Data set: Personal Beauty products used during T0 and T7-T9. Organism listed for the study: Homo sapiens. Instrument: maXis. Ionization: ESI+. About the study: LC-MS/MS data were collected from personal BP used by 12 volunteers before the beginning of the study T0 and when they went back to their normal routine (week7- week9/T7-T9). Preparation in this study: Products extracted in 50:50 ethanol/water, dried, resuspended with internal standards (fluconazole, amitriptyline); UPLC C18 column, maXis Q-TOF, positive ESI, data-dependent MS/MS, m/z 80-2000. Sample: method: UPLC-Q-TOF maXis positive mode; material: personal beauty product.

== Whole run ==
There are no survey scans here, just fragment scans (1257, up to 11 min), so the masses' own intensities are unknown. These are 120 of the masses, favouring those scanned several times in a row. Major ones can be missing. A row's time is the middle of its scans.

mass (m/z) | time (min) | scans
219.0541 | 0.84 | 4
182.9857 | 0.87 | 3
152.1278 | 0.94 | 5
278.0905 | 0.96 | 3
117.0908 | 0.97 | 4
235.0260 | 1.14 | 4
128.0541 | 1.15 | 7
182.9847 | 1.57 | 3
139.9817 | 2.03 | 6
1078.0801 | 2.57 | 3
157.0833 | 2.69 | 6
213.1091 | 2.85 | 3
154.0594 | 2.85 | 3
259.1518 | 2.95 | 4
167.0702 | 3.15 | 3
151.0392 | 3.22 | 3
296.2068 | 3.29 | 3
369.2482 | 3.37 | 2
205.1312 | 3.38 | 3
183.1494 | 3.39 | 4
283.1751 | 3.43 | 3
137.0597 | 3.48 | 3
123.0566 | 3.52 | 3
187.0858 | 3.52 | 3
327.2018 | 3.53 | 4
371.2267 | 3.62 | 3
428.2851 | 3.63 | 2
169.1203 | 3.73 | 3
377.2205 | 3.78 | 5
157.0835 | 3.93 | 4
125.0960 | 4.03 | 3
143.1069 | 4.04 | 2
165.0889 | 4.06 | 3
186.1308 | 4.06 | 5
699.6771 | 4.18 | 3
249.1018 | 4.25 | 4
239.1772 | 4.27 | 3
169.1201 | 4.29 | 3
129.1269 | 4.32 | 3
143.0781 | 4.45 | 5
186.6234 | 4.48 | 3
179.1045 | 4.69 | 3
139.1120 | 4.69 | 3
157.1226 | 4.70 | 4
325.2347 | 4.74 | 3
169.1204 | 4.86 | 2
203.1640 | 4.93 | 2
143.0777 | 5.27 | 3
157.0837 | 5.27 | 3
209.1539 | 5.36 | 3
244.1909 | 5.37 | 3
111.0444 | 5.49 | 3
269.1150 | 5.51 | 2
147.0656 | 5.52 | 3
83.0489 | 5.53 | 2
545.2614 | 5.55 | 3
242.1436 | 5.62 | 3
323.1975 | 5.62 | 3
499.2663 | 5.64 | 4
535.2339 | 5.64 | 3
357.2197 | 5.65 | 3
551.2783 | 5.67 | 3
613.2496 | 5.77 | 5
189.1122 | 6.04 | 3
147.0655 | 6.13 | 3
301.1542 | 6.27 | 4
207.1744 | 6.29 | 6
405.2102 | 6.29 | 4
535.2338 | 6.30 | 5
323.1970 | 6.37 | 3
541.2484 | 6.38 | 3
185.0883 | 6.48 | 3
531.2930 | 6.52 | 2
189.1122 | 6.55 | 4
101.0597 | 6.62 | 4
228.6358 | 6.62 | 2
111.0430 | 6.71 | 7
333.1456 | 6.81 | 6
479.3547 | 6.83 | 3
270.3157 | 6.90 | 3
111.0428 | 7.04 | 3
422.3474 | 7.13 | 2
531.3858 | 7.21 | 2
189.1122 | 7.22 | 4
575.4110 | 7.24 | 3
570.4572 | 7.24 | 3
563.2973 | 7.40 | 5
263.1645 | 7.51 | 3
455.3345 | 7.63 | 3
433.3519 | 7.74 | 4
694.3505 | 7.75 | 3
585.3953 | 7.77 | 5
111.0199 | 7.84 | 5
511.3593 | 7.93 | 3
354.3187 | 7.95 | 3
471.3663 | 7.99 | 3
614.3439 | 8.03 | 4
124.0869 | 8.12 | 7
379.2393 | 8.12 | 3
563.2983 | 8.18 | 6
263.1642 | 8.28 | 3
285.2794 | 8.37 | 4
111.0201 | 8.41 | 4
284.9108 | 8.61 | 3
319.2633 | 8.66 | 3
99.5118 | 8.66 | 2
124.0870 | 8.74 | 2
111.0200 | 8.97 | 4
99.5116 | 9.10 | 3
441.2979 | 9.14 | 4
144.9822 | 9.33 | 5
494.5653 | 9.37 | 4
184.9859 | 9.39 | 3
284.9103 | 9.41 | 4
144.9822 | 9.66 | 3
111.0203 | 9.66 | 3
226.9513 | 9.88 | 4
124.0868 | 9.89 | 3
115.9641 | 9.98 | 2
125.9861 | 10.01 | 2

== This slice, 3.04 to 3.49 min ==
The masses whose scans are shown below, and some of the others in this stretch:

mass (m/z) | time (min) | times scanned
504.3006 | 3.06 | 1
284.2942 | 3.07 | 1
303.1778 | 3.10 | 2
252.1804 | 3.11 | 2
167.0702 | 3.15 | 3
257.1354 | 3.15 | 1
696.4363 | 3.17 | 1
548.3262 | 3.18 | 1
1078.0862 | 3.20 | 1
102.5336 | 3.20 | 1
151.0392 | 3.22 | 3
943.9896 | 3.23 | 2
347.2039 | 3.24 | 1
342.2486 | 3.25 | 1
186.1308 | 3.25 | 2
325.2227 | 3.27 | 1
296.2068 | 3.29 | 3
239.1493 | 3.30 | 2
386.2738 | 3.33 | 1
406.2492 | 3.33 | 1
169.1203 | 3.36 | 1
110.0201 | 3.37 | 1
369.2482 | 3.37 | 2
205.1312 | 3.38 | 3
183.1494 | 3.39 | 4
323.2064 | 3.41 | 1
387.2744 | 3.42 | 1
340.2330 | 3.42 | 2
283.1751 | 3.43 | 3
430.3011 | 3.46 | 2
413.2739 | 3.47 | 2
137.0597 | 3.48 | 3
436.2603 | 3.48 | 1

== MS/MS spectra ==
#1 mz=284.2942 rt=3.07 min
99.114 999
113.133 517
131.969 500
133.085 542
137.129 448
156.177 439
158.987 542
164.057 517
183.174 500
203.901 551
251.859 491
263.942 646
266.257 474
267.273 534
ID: Tentative composition C18H38NO+. Some main peaks are unassigned, so the spectrum may be mixed.

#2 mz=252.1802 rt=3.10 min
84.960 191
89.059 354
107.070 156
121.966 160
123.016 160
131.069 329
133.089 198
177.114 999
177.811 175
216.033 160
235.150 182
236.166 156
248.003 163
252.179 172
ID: Tentative composition C11H26NO5+. This scan alone may not settle the call.

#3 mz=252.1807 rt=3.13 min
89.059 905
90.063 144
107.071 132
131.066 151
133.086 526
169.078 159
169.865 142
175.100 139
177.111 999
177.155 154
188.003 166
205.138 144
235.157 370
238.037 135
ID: Tentative composition C11H26NO5+.
Peaks:
  m/z 89.059 C4H9O2+
  m/z 107.071 C4H11O3+
  m/z 133.086 C6H13O3+
  m/z 177.111 C8H17O4+

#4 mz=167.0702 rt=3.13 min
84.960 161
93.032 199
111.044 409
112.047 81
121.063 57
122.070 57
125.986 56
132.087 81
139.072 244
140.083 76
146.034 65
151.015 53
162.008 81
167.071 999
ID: The ion is C9H11O3+. This scan alone may not settle the call.

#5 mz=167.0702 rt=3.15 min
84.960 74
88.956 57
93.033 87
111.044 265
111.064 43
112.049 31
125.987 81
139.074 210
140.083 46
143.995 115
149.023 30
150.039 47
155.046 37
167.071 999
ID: The ion is C9H11O3+. This scan alone may not settle the call.

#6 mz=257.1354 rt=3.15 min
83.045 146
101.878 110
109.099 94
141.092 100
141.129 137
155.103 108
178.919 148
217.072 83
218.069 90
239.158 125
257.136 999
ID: Tentative composition C11H22NaO5+. Another ion of the same compound would help confirm this.

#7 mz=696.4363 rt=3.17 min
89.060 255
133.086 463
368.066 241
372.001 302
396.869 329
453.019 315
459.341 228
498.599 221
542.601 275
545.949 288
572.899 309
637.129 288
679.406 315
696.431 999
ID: Tentative composition C30H66NO16+. This scan alone may not settle the call.

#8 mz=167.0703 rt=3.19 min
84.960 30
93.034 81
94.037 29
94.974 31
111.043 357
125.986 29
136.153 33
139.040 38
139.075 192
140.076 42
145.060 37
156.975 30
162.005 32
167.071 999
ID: C9H11O3+; most likely C9H10O3 as [M+H]+. No structure assigned.
Peaks:
  m/z 93.034 C6H5O+
  m/z 111.043 C6H7O2+
  m/z 139.040 C7H7O3+
  m/z 139.075 C8H11O2+
  m/z 167.071 C9H11O3+ precursor
Ranked candidates for C9H10O3 [M+H]+:
  3-Ethoxy-4-hydroxybenzaldehyde, CCOc1cc(C=O)ccc1O (7%)
  oxepin-2-yl propanoate, CCC(=O)OC1=CC=CC=CO1 (4%)
  none of these (89%)

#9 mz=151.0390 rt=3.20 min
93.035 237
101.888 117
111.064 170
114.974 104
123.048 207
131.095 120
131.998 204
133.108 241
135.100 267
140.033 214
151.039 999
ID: Tentative composition C8H7O3+.

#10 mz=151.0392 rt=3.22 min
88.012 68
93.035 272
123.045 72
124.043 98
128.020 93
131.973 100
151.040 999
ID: Tentatively Piperonal, O=Cc1ccc2c(c1)OCO2 (C8H6O3, [M+H]+).

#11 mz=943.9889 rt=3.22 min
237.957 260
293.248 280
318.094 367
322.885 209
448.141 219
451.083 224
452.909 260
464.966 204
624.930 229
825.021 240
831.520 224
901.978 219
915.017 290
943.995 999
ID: Mass differences fit C2H2O to 901.978.

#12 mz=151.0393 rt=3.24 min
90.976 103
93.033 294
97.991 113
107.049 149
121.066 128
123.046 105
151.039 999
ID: Tentatively Piperonal, O=Cc1ccc2c(c1)OCO2 (C8H6O3, [M+H]+).

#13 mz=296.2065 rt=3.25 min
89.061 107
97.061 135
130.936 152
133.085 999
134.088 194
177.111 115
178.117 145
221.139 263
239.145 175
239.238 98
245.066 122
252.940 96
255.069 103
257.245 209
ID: Low-mass fragments fit 89.061 C4H9O2+. Formula candidates: C13H30NO6+ 0.10.

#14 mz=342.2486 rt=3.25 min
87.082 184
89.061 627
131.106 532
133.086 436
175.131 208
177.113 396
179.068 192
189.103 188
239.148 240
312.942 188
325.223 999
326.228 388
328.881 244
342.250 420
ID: Mass differences fit NH3 to 325.223. Low-mass fragments fit 89.061 C4H9O2+. Often a marker: 89.061 (polyethylene glycol unit); isomers are possible.

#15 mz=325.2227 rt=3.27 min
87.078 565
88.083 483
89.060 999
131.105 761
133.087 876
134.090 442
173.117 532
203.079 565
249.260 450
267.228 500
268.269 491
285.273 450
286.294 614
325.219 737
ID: Low-mass fragments fit 89.060 C4H9O2+. Often a marker: 89.060 (polyethylene glycol unit); isomers are possible.

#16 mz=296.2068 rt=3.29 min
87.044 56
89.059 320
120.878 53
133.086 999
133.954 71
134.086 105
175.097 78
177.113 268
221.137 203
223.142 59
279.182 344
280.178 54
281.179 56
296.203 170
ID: Formula candidates: C13H30NO6+ 0.76. Top candidate: [M+NH4]+ of C13H26O6. Assuming C13H30NO6+: peaks explained: 279.182 C13H27O6+, 221.137 C10H21O5+, 177.113 C8H17O4+, 133.086 C6H13O3+, 89.059 C4H9O2+, 87.044 C4H7O2+.

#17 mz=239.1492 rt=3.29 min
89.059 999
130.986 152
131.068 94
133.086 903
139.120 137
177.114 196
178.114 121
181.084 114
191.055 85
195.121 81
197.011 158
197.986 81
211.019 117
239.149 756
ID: Tentatively pentaethylene glycol, OCCOCCOCCOCCOCCO (C10H22O6, [M+H]+).
Peaks:
  m/z 89.059 C4H9O2+
  m/z 133.086 C6H13O3+
  m/z 239.149 C10H23O6+ precursor
Ranked candidates for C10H22O6 [M+H]+:
  pentaethylene glycol, OCCOCCOCCOCCOCCO (54%)
  none of these (46%)

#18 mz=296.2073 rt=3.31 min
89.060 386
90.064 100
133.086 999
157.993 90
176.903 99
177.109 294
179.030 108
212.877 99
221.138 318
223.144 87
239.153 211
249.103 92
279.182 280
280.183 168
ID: Formula candidates: C13H30NO6+ 0.62. Top candidate: [M+NH4]+ of C13H26O6. Assuming C13H30NO6+: assigned product ions: 279.182 C13H27O6+, 221.138 C10H21O5+, 133.086 C6H13O3+, 89.060 C4H9O2+.

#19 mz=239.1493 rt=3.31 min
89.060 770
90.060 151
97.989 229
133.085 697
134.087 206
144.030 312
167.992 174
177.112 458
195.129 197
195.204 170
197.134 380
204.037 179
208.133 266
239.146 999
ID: Tentatively pentaethylene glycol, OCCOCCOCCOCCOCCO (C10H22O6, [M+H]+).

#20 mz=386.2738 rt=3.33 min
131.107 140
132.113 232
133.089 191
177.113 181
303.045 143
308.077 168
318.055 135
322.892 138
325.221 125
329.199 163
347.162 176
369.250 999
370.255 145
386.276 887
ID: Tentative composition C17H40NO8+. Another ion of the same compound would help confirm this.
Peaks:
  m/z 131.107 C7H15O2+
  m/z 177.113 C8H17O4+
  m/z 325.221 C15H33O7+
  m/z 369.250 C17H37O8+
  m/z 386.276 C17H40NO8+ precursor

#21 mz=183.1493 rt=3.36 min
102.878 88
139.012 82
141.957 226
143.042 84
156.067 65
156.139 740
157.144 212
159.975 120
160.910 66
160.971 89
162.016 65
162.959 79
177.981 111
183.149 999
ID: The ion is C10H19N2O+. This scan alone may not settle the call.

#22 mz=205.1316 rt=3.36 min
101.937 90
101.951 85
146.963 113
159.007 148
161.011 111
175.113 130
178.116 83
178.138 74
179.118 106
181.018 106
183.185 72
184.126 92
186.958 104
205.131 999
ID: Tentative composition C10H18N2NaO+. This scan alone may not settle the call.

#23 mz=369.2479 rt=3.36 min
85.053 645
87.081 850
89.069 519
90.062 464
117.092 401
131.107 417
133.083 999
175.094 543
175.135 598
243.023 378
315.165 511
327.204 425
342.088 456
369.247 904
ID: Tentative composition C17H37O8+. This scan alone may not settle the call. Some main peaks are unassigned, so the spectrum may be mixed.

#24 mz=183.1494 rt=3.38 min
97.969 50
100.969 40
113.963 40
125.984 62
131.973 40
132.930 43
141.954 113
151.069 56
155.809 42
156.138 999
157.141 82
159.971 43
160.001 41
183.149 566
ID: C10H19N2O+; most likely C10H18N2O as [M+H]+. No structure assigned. This scan alone may not settle the call.
Peaks:
  m/z 156.138 C9H18NO+
  m/z 183.149 C10H19N2O+ precursor

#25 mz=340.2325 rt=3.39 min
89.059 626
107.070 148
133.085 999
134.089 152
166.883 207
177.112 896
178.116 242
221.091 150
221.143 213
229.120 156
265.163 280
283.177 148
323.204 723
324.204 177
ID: Tentative composition C15H34NO7+. The call may need more than this one scan.
Peaks:
  m/z 89.059 C4H9O2+
  m/z 107.070 C4H11O3+
  m/z 133.085 C6H13O3+
  m/z 177.112 C8H17O4+
  m/z 265.163 C12H25O6+
  m/z 323.204 C15H31O7+
  m/z 324.204 C14H30NO7+
Ranked candidates for C15H30O7 [M+NH4]+:
  C=CCOCCOCCOCCOCCOCCOCCO (11%)
  none of these (89%)

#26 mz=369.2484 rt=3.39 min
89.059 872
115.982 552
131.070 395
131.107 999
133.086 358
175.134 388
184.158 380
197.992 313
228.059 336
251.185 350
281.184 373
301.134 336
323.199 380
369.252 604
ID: Low-mass fragments fit 131.107 C7H15O2+, 89.059 C4H9O2+. Often a marker: 89.059 (polyethylene glycol unit); isomers are possible.

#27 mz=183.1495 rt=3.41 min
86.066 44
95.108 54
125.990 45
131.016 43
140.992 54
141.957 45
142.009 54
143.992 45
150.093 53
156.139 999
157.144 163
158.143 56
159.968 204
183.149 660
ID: C10H19N2O+; most likely C10H18N2O as [M+H]+. No structure assigned. This scan alone may not settle the call.
Peaks:
  m/z 156.139 C9H18NO+
  m/z 183.149 C10H19N2O+ precursor

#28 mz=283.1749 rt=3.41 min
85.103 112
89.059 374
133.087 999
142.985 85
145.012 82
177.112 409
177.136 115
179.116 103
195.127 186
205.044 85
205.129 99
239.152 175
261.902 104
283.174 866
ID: C12H27O7+; most likely C12H26O7 as [M+H]+. No structure assigned. This scan alone may not settle the call.
Peaks:
  m/z 89.059 C4H9O2+
  m/z 133.087 C6H13O3+
  m/z 177.112 C8H17O4+
  m/z 283.174 C12H27O7+ precursor
Ranked candidates for C12H26O7 [M+H]+:
  Hexaethylene glycol, OCCOCCOCCOCCOCCOCCO (35%)
  none of these (65%)

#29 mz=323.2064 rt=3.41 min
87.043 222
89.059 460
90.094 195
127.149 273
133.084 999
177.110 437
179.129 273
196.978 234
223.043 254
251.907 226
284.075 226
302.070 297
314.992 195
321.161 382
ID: Low-mass fragments fit 127.149 C9H19+, 89.059 C4H9O2+, 87.043 C4H7O2+. Often a marker: 89.059 (polyethylene glycol unit); isomers are possible.

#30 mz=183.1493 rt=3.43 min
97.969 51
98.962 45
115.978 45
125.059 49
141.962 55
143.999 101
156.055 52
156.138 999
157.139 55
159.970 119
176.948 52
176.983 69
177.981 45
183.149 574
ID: C10H19N2O+; most likely C10H18N2O as [M+H]+. No structure assigned. This scan alone may not settle the call.
Peaks:
  m/z 156.138 C9H18NO+
  m/z 183.149 C10H19N2O+ precursor

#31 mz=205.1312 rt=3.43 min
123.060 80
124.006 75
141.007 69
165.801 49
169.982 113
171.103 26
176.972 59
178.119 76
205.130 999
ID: Appears at about the same time as scan 24, and together they fit one molecule, C10H18N2O, as [M+H]+ there and [M+Na]+ here. The ion is then C10H18N2NaO+.

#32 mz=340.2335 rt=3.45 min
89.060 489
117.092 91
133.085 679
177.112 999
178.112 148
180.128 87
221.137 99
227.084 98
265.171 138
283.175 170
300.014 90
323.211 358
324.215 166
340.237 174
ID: Formula candidates: C15H34NO7+ 0.62. Top candidate: [M+NH4]+ of C15H30O7. Assuming C15H34NO7+: fragments: 283.175 C12H27O7+, 221.137 C10H21O5+, 177.112 C8H17O4+, 133.085 C6H13O3+, 117.092 C6H13O2+, 89.060 C4H9O2+.

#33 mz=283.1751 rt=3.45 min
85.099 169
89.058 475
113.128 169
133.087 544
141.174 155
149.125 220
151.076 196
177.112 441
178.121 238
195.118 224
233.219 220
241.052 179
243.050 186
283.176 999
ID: C12H27O7+; most likely C12H26O7 as [M+H]+. No structure assigned.

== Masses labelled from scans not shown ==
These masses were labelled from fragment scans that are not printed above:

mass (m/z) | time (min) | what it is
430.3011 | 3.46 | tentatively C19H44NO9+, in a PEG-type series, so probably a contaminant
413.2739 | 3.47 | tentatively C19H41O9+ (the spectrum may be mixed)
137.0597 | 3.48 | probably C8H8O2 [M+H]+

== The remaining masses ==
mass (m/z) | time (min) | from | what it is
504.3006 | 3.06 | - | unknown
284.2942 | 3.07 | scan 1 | tentatively C18H38NO+ (the spectrum may be mixed)
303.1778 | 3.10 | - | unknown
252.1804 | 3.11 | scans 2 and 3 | tentatively C11H26NO5+, in a PEG-type series, so probably a contaminant
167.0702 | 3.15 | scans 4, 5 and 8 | probably C9H10O3 [M+H]+
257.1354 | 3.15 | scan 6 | tentatively C11H22NaO5+
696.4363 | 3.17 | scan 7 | tentatively C30H66NO16+
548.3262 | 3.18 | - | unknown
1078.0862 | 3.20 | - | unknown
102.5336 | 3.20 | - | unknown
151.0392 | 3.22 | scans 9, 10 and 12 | tentatively Piperonal, C8H6O3 [M+H]+
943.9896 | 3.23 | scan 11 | unknown
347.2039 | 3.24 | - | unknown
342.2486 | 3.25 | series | probably an ethoxylated polymer, one of a series with steps of C2H4O
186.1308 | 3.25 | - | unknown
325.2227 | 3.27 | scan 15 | unknown
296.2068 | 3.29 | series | probably an ethoxylated polymer, one of a series with steps of C2H4O
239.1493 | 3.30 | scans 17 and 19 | tentatively pentaethylene glycol, C10H22O6 [M+H]+, usually a lab contaminant
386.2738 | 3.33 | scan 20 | tentatively C17H40NO8+, in a PEG-type series, so probably a contaminant
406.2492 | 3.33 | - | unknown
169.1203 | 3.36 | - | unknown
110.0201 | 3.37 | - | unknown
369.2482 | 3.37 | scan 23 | tentatively C17H37O8+ (the spectrum may be mixed)
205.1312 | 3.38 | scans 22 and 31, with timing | probably [M+Na]+ of the molecule that gives 183.1494 (C10H18N2O)
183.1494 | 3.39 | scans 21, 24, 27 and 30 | probably C10H18N2O [M+H]+
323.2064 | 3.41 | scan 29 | unknown
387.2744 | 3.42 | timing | probably [2M+Na]+ of the molecule that gives 183.1494 (C10H18N2O)
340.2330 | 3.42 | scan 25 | tentatively C15H34NO7+, in a PEG-type series, so probably a contaminant
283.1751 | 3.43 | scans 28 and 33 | probably C12H26O7 [M+H]+, in a PEG-type series, so probably a contaminant
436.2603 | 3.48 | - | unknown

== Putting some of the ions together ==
- At 3.39 min, 3 masses probably come from one molecule, C10H18N2O: 183.1494 [M+H]+, 205.1312 [M+Na]+ and 387.2744 [2M+Na]+.